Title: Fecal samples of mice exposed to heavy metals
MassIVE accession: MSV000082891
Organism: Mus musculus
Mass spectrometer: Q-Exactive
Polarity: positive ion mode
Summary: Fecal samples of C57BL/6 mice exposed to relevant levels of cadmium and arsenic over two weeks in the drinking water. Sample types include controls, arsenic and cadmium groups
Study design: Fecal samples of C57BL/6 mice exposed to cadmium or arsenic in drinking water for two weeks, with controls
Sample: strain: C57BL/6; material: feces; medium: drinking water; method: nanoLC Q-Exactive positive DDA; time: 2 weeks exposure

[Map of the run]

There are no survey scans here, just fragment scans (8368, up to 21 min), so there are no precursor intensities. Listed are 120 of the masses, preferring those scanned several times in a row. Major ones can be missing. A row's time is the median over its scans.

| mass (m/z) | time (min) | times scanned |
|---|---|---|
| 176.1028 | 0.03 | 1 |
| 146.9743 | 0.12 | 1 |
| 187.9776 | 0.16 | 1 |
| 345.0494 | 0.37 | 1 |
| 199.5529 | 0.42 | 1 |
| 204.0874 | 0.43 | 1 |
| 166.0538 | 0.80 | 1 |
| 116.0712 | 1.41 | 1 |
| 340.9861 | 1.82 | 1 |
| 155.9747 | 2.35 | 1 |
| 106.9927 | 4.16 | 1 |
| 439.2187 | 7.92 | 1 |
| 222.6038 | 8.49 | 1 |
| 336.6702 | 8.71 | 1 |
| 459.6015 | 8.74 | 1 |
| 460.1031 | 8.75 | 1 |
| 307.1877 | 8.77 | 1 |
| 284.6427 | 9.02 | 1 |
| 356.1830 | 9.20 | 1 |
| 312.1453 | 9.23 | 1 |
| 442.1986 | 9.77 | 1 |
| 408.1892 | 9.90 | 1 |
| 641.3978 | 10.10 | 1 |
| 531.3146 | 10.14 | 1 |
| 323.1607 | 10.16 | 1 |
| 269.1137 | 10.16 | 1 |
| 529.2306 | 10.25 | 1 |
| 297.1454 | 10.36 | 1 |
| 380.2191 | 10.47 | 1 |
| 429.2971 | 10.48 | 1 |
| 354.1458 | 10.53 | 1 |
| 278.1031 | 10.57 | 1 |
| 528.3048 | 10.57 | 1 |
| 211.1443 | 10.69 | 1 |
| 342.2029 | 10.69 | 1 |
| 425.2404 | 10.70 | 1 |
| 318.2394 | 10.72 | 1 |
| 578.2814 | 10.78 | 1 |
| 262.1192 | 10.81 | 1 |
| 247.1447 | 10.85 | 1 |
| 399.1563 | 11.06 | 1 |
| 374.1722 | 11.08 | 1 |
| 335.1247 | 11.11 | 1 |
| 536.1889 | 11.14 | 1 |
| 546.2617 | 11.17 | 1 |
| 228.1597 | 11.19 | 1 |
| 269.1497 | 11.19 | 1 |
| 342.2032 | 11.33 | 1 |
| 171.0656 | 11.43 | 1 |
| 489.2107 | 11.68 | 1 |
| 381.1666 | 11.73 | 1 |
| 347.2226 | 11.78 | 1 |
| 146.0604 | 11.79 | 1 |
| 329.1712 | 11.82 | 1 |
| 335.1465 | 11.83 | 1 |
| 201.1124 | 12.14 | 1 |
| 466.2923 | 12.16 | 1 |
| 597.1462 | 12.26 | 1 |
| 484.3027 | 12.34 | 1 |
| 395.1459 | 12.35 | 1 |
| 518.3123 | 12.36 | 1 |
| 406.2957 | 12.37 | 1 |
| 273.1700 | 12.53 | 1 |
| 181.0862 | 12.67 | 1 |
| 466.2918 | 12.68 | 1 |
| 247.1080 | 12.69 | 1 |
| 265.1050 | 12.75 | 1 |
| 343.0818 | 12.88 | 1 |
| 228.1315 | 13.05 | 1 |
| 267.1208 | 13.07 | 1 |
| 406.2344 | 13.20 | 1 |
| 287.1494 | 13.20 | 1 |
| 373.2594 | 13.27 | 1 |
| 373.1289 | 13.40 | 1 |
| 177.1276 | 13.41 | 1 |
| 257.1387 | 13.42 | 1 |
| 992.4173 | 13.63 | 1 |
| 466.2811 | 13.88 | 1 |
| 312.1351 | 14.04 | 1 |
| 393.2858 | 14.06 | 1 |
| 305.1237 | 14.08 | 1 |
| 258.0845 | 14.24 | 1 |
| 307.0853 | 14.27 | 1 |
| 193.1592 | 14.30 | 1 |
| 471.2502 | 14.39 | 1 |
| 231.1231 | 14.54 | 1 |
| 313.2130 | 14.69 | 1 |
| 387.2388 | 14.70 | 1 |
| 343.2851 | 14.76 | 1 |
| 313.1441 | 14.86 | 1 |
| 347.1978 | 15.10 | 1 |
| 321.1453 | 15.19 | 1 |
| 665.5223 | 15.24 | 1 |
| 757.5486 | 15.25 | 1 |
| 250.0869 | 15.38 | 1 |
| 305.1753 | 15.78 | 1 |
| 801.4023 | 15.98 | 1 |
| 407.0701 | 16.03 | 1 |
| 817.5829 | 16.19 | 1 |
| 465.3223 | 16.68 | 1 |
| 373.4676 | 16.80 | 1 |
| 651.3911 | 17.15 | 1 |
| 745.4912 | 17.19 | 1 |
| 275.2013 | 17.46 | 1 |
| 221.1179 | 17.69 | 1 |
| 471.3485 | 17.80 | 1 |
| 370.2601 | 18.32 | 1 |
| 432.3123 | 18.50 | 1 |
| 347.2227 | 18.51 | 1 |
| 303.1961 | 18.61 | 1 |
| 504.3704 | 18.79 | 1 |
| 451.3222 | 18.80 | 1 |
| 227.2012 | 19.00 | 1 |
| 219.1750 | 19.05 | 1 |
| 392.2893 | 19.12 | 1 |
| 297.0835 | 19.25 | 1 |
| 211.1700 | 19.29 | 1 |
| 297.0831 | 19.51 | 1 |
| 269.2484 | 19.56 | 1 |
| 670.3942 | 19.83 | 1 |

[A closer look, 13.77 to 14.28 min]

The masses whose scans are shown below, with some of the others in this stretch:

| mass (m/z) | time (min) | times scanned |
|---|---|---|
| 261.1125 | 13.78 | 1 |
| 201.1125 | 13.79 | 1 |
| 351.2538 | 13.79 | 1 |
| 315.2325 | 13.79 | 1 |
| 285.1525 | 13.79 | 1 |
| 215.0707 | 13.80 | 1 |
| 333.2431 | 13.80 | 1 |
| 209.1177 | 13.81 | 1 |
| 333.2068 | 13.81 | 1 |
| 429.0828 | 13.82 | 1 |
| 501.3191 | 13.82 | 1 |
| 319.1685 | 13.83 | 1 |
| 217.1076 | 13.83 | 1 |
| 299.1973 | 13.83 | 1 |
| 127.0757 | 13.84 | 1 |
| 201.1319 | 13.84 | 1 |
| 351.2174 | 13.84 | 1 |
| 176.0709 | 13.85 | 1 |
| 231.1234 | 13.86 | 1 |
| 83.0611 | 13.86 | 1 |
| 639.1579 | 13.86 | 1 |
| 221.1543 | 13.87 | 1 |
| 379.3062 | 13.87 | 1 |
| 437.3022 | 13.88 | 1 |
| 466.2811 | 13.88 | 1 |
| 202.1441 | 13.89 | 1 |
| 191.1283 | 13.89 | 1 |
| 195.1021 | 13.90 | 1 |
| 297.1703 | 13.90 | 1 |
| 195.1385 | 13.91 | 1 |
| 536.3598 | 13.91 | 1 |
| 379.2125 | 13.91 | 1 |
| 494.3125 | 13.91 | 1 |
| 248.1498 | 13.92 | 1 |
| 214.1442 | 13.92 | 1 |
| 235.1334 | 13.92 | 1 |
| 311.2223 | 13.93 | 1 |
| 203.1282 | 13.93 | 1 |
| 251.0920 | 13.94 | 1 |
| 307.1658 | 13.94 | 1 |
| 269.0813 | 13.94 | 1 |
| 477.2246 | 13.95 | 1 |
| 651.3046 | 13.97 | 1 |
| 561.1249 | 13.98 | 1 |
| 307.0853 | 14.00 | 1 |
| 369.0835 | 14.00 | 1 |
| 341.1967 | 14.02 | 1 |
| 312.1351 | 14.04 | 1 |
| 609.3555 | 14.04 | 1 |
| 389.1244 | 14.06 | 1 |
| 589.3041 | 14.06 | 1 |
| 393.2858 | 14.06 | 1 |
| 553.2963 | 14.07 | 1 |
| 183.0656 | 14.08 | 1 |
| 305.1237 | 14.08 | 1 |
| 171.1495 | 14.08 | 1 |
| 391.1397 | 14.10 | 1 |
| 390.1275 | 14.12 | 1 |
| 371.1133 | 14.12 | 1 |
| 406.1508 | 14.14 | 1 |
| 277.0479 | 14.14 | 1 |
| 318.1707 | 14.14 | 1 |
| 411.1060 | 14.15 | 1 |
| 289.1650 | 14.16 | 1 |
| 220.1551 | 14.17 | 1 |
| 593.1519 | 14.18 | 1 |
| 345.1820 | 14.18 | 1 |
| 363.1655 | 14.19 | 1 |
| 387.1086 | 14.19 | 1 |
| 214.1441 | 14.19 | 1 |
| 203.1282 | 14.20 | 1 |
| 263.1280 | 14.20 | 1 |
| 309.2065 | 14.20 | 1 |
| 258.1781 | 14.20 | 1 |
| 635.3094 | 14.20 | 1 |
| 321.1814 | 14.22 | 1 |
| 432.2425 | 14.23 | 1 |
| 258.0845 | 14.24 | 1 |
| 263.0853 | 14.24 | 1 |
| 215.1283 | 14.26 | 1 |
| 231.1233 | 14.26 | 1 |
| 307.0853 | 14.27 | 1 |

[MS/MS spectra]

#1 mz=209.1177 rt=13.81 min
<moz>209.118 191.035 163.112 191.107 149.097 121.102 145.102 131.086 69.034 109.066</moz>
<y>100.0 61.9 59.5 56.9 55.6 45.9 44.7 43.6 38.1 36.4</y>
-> Precursor loses H2O to 191.107, CH2O2 to 163.112, C2H4O2 to 149.097, CH2O2 + H2O to 145.102. Composition C12H17O3+; not identified further. Estimated probability 1.00.

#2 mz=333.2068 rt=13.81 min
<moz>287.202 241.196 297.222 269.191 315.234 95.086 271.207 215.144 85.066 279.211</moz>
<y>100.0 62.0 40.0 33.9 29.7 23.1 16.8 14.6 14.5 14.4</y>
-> Precursor loses CH2O2 to 287.202, CH2O2 + H2O to 269.191. Ion C20H29O4+, likely [M+H]+ of C20H28O4; structure open. Estimated probability 0.75.
Chance of each structure for C20H28O4 [M+H]+: Gibberellin A12, C=C1CC23CC1CCC2C1(C)CCCC(C)(C(=O)O)C1C3C(=O)O, p=0.12 | none of these, p=0.88

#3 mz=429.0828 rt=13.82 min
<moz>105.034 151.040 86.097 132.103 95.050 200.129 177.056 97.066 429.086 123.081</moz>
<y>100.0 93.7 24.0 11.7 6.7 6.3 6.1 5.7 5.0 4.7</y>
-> Low-mass fragments fit 132.103 C6H14NO2+, 97.066 C6H9O+, 95.050 C6H7O+, 86.097 C5H12N+.

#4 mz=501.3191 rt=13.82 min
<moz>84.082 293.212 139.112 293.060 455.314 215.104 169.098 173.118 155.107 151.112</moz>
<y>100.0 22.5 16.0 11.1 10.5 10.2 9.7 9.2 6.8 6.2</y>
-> Precursor loses CH2O2 to 455.314. Ranked ion formulas (unconfirmed): C25H45N2O8+ 0.81. The first would be C25H44N2O8 as [M+H]+. Assuming C25H45N2O8+: peaks explained: 455.314 C24H43N2O6+, 293.212 C18H29O3+, 139.112 C9H15O+, 84.082 C5H10N+.

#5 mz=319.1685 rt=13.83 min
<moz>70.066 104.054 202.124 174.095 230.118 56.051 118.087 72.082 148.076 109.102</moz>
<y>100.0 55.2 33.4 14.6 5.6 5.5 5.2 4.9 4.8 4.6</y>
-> Low-mass fragments fit 118.087 C5H12NO2+, 70.066 C4H8N+, 56.051 C3H6N+. Ranked ion formulas (unconfirmed): C14H27N2O4S+ 0.09.

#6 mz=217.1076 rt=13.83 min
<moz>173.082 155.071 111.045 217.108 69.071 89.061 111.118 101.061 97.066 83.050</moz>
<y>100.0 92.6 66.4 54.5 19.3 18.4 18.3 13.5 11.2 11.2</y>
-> Tentatively Lactone G (AA-DEG), O=C1CCCCC(=O)OCCOCCO1 (C10H16O5, [M+H]+). Estimated probability 0.64.
Chance of each structure: Lactone G (AA-DEG), O=C1CCCCC(=O)OCCOCCO1 as [M+H]+, p=0.64 | bis(2-hydroxyethyl) hexanedioate, O=C(CCCCC(=O)OCCO)OCCO as [M+H-H2O]+, p=0.07 | 6-[2-(2-hydroxyethoxy)ethoxy]-6-oxohexanoic acid, O=C(O)CCCCC(=O)OCCOCCO as [M+H-H2O]+, p=0.06 | none of these, p=0.23

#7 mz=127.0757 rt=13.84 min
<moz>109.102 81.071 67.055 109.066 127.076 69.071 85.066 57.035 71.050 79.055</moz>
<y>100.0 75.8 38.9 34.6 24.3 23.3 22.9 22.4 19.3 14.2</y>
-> Precursor loses H2O to 109.066, C2H2O to 85.066, CH2O2 to 81.071, C2H4O2 to 67.055. Assigned ions: 109.066 C7H9O+, 81.071 C6H9+, 67.055 C5H7+. Composition C7H11O2+; not identified further. Estimated probability 1.00.

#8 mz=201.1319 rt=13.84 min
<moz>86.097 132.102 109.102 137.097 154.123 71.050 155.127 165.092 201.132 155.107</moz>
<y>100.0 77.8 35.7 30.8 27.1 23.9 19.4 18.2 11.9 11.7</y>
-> Precursor loses CH2O2 to 155.127. Composition C10H18NO3+; not identified further. The selected precursor is its M+1 isotope peak. Estimated probability 0.94.

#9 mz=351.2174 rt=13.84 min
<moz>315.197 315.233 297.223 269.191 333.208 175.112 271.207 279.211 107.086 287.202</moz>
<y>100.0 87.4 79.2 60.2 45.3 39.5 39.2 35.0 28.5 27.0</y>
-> Precursor loses H2O to 333.208, 2 H2O to 315.197, CH2O2 + H2O to 287.202. Fragments: 315.197 C20H27O3+, 269.191 C19H25O+. Ion C20H31O5+, likely [M+H]+ of C20H30O5; structure open. Estimated probability 0.79.

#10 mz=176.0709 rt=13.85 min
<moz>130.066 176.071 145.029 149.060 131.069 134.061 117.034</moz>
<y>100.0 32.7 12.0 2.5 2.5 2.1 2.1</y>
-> Precursor loses CH5N to 145.029, CH2O2 to 130.066. Tentatively Indole-3-acetic acid, O=C(O)Cc1c[nH]c2ccccc12 (C10H9NO2, [M+H]+). Estimated probability 0.61. Likely class: Indoles and derivatives.
Chance of each structure for C10H9NO2 [M+H]+: Indole-3-acetic acid, O=C(O)Cc1c[nH]c2ccccc12, p=0.61 | 1H-indol-3-ylmethyl formate, O=COCc1c[nH]c2ccccc12, p=0.04 | none of these, p=0.35

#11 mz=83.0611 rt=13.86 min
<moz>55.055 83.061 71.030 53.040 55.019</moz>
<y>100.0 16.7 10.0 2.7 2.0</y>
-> Ion C4H7N2+, likely [M+H]+ of C4H6N2; structure open.

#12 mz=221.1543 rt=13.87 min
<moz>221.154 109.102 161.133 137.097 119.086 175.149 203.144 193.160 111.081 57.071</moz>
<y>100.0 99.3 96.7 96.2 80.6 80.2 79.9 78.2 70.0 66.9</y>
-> The ion at 111.081 would be the monomer if this is a proton-bound dimer. Precursor loses H2O to 203.144, CO to 193.160, CH2O2 to 175.149, C2H4O2 to 161.133. Low-mass fragments fit 161.133 C12H17+, 119.086 C9H11+, 111.081 C7H11O+, 109.102 C8H13+, 57.071 C4H9+.

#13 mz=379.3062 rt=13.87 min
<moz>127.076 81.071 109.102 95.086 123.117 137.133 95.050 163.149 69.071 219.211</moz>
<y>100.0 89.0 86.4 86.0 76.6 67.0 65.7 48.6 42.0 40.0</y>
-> Tentative composition C20H43O6+. Another ion of the same compound would help confirm this. Estimated probability 0.57.

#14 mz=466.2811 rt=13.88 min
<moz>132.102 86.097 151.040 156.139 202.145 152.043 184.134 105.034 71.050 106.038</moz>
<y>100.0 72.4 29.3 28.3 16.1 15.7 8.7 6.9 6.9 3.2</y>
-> Tentative composition C25H40NO7+. Estimated probability 0.58.

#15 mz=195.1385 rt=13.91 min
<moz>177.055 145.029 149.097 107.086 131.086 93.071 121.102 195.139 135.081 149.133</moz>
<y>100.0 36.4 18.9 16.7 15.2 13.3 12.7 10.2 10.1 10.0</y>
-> Precursor loses C2H6O to 149.097. Fragment formulas: 149.097 C10H13O+, 135.081 C9H11O+, 131.086 C10H11+, 121.102 C9H13+, 107.086 C8H11+, 93.071 C7H9+. Composition C12H19O2+; not identified further. Much of the strong signal is not assigned to this ion.

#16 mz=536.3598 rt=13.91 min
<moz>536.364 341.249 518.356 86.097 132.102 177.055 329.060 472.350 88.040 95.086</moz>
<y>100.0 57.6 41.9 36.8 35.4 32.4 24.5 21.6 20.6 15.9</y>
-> Tentative composition C30H50NO7+. Estimated probability 0.75.

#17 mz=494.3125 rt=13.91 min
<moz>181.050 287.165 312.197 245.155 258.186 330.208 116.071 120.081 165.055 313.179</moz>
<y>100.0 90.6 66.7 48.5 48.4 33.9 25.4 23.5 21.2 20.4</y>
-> Tentative composition C27H44NO7+. Estimated probability 0.73.

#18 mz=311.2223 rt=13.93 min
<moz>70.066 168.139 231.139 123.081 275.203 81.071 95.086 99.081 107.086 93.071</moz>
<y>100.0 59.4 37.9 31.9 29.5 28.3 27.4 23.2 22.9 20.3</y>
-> Precursor loses 2 H2O to 275.203. Low-mass fragments fit 123.081 C8H11O+, 99.081 C6H11O+, 95.086 C7H11+, 81.071 C6H9+, 70.066 C4H8N+.

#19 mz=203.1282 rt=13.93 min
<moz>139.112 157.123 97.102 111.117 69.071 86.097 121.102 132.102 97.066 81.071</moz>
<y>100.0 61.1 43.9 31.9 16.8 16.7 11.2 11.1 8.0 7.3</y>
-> Precursor loses CH2O2 to 157.123, CH2O2 + H2O to 139.112. Low-mass fragments fit 111.117 C8H15+, 97.102 C7H13+, 97.066 C6H9O+, 86.097 C5H12N+, 69.071 C5H9+.

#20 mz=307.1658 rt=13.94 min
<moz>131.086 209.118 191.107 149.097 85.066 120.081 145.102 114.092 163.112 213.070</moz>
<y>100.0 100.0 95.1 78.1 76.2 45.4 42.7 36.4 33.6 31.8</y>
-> Low-mass fragments fit 145.102 C11H13+, 131.086 C10H11+, 120.081 C8H10N+, 114.092 C6H12NO+, 85.066 C5H9O+. Ranked ion formulas (unconfirmed): C16H23N2O4+ 0.55. The first would be C16H22N2O4 as [M+H]+.

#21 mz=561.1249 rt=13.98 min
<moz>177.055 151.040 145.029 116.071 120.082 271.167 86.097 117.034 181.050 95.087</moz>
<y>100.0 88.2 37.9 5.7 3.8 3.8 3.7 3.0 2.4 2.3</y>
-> Tentative composition C26H25O14+. Estimated probability 0.56.

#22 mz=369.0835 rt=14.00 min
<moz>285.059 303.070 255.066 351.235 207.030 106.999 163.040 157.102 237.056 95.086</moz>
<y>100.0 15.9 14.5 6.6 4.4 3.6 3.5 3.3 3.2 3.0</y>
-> Unassigned.

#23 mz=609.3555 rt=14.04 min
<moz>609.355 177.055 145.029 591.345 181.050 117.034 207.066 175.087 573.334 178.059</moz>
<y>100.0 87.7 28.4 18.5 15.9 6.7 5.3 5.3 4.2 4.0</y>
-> Precursor loses H2O to 591.345. Peaks explained: 177.055 C10H9O3+, 145.029 C9H5O2+. Tentative composition C35H49N2O7+. Estimated probability 0.79.

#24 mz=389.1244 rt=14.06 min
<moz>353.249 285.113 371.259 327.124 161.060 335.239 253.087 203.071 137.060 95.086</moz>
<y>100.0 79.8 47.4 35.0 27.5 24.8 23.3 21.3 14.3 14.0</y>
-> Fragment formulas: 327.124 C19H19O5+, 285.113 C17H17O4+. Ion C20H21O8+, likely [M+H]+ of C20H20O8; structure open. Estimated probability 0.81.
Chance of each structure for C20H20O8 [M+H]+: COc1cc(C2OC(O)C3C(c4ccc(O)c(OC)c4)OC(=O)C23)ccc1O, p=0.38 | COc1cc(C2C(C(=O)O)C(c3ccc(O)c(OC)c3)C2C(=O)O)ccc1O, p=0.04 | none of these, p=0.58

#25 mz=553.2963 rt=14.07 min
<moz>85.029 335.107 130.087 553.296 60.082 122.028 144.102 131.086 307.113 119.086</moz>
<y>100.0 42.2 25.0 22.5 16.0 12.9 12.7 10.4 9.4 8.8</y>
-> Low-mass fragments fit 131.086 C10H11+, 130.087 C6H12NO2+, 119.086 C9H11+, 85.029 C4H5O2+, 60.082 C3H10N+. Ranked ion formulas (unconfirmed): C28H45N2O7S+ 0.34.

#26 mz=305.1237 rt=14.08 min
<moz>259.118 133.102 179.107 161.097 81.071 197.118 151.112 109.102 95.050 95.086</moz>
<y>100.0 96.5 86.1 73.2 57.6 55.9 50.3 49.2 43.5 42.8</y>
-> Assigned ions: 259.118 C12H19O6+, 197.118 C11H17O3+, 179.107 C11H15O2+, 161.097 C11H13O+, 133.102 C10H13+, 81.071 C6H9+. Ion C13H21O8+; neutral C13H20O8, RDBE 4; structure open.

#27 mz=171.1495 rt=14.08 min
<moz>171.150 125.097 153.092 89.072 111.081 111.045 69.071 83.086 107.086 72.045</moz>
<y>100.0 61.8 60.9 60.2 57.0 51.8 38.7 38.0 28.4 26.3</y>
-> Ion C9H19N2O+, likely [M+H]+ of C9H18N2O; structure open. Estimated probability 0.97.
Chance of each structure for C9H18N2O [M+H]+: 3-Cyclohexyl-1,1-dimethylurea, CN(C)C(=O)NC1CCCCC1, p=0.11 | none of these, p=0.89

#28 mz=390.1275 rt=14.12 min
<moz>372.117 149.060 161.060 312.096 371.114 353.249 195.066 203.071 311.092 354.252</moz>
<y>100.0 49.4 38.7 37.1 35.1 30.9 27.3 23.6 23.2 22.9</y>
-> Precursor loses H2O to 372.117. Tentative composition C20H21O8+. The selected precursor is its M+1 isotope peak.

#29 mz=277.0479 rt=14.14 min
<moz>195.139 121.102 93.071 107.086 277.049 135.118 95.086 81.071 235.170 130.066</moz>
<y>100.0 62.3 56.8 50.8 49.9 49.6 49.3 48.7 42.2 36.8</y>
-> Tentative composition C12H14KO5+. Estimated probability 0.59.

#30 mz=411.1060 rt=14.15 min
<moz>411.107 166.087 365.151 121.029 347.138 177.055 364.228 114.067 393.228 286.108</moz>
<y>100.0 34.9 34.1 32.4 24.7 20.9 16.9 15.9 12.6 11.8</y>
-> Low-mass fragments fit 114.067 C4H8N3O+.

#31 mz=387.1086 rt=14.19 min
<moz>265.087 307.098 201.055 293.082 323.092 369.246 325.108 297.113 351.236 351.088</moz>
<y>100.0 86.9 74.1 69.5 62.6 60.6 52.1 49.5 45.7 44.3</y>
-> Precursor loses 2 H2O to 351.088, CH2O2 + H2O to 323.092.

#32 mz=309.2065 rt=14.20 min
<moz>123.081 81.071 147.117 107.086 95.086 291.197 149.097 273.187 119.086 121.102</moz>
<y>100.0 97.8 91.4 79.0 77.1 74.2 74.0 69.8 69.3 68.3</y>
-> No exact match. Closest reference: FA 18:3;O2 ([M+H-H2O]+ 293.2111), shifted by +15.9949 (+O). That gives C18H29O4+. Likely change: an extra oxygen (hydroxylated or oxidized form). The link is tentative.

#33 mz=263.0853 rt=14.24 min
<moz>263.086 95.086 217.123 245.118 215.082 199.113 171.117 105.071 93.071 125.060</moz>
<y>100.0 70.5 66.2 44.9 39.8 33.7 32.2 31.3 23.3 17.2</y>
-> Precursor loses CH4S to 215.082. Tentative composition C13H15N2O2S+. This spectrum alone may not be enough to confirm it. Estimated probability 0.52.
Chance of each structure for C13H14N2O2S [M+H]+: COc1cc(-c2ccccn2)nc(CO)c1SC, p=0.21 | none of these, p=0.79

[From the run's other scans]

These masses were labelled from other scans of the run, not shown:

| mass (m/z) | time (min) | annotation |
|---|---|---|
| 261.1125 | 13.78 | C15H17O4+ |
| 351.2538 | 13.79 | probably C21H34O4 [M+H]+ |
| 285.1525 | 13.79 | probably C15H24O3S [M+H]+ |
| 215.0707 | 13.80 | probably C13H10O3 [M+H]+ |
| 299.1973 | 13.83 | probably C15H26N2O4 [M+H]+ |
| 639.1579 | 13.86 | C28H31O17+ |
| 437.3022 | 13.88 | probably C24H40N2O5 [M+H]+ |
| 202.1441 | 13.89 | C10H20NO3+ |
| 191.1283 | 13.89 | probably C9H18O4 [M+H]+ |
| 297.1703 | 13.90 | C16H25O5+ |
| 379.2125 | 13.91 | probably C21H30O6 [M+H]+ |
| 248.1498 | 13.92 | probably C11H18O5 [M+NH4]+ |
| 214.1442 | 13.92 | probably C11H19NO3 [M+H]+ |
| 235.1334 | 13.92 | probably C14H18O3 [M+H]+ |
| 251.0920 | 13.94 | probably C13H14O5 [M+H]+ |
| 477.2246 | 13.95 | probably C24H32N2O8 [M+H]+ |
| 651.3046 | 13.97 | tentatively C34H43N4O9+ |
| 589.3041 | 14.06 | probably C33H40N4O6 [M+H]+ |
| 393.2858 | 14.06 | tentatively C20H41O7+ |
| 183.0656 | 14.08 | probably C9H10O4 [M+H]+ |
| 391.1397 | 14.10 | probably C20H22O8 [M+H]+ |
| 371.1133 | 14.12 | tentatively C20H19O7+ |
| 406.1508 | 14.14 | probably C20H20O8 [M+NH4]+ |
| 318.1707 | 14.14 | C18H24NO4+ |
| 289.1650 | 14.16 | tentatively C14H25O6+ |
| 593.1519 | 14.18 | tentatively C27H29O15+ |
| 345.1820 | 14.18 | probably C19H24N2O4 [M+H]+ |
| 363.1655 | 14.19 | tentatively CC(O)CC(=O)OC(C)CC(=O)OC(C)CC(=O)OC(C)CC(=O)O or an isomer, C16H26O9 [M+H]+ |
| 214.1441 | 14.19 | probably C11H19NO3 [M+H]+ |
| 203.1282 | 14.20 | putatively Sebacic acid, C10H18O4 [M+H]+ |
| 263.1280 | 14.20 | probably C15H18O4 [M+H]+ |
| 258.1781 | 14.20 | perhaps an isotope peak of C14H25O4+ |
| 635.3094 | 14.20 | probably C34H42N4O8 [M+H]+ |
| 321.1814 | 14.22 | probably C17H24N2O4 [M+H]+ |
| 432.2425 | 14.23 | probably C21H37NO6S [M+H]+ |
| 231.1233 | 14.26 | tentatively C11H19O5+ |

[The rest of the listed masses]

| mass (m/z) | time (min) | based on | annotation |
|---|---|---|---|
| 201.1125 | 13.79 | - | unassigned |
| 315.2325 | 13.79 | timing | probably [M+H-2H2O]+ of the molecule that gives 351.2538 (C21H34O4) |
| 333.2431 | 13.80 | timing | probably [M+H-H2O]+ of the molecule that gives 351.2538 (C21H34O4) |
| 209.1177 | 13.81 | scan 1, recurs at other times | C12H17O3+ (perhaps background, or a peak's tail) |
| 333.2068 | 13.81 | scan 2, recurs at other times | probably C20H28O4 [M+H]+ (perhaps background, or a peak's tail) |
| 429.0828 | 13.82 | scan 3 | unassigned |
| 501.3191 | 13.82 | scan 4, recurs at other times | unassigned (perhaps background, or a peak's tail) |
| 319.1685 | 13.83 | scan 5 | unassigned |
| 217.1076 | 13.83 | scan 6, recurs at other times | tentatively Lactone G (AA-DEG), C10H16O5 [M+H]+, usually a lab contaminant (perhaps background, or a peak's tail) |
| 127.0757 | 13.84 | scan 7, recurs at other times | C7H11O2+ (perhaps background, or a peak's tail) |
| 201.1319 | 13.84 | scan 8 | perhaps an isotope peak of C10H18NO3+ |
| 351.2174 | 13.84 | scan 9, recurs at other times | probably C20H30O5 [M+H]+ (perhaps background, or a peak's tail) |
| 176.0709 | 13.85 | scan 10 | tentatively Indole-3-acetic acid, C10H9NO2 [M+H]+ |
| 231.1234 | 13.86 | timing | probably [M+H]+ of the molecule that gives 248.1498 (C11H18O5) |
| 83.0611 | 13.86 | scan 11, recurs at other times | probably C4H6N2 [M+H]+ (perhaps background, or a peak's tail) |
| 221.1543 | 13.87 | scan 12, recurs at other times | unassigned (perhaps background, or a peak's tail) |
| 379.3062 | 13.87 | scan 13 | tentatively C20H43O6+ |
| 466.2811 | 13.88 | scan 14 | tentatively C25H40NO7+ |
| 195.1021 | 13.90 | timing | probably [M+H-2H2O]+ of the molecule that gives 248.1498 (C11H18O5) |
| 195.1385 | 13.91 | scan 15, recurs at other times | probably C12H19O2+ (the spectrum may be mixed) (perhaps background, or a peak's tail) |
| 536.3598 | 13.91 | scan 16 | tentatively C30H50NO7+ |
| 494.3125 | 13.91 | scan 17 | tentatively C27H44NO7+ |
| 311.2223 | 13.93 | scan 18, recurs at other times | unassigned (perhaps background, or a peak's tail) |
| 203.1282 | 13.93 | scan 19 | unassigned |
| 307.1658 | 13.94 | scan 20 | unassigned |
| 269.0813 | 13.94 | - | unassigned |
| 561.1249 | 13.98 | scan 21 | tentatively C26H25O14+ |
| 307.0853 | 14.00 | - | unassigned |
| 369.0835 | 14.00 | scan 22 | unassigned |
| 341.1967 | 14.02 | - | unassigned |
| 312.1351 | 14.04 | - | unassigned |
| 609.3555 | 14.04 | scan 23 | tentatively C35H49N2O7+ |
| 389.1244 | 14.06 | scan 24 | probably C20H20O8 [M+H]+ |
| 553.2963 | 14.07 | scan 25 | unassigned |
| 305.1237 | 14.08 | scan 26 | C13H21O8+ |
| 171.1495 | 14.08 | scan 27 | probably C9H18N2O [M+H]+ |
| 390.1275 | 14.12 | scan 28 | perhaps an isotope peak of C20H21O8+ |
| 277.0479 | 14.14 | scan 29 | tentatively C12H14KO5+ |
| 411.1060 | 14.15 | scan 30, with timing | probably [M+Na]+ of the molecule that gives 406.1508 (C20H20O8) |
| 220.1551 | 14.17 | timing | probably [M+NH4]+ of the molecule that gives 203.1282 (putatively Sebacic acid) |
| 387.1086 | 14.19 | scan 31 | unassigned |
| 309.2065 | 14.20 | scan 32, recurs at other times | C18H29O4+ (perhaps background, or a peak's tail) |
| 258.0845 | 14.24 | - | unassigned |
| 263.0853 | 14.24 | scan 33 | tentatively C13H15N2O2S+ |
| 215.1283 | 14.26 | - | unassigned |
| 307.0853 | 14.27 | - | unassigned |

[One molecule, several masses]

- At 13.79 min, 3 masses probably come from one molecule, C21H34O4: 351.2538 [M+H]+, 333.2431 [M+H-H2O]+ and 315.2325 [M+H-2H2O]+.
- At 13.92 min, 3 masses probably come from one molecule, C11H18O5: 248.1498 [M+NH4]+, 231.1234 [M+H]+ and 195.1021 [M+H-2H2O]+.
- At 14.14 min, 2 masses probably come from one molecule, C20H20O8: 406.1508 [M+NH4]+ and 411.1060 [M+Na]+.
- At 14.20 min, 2 masses probably come from one molecule, putatively Sebacic acid (C10H18O4): 203.1282 [M+H]+ and 220.1551 [M+NH4]+.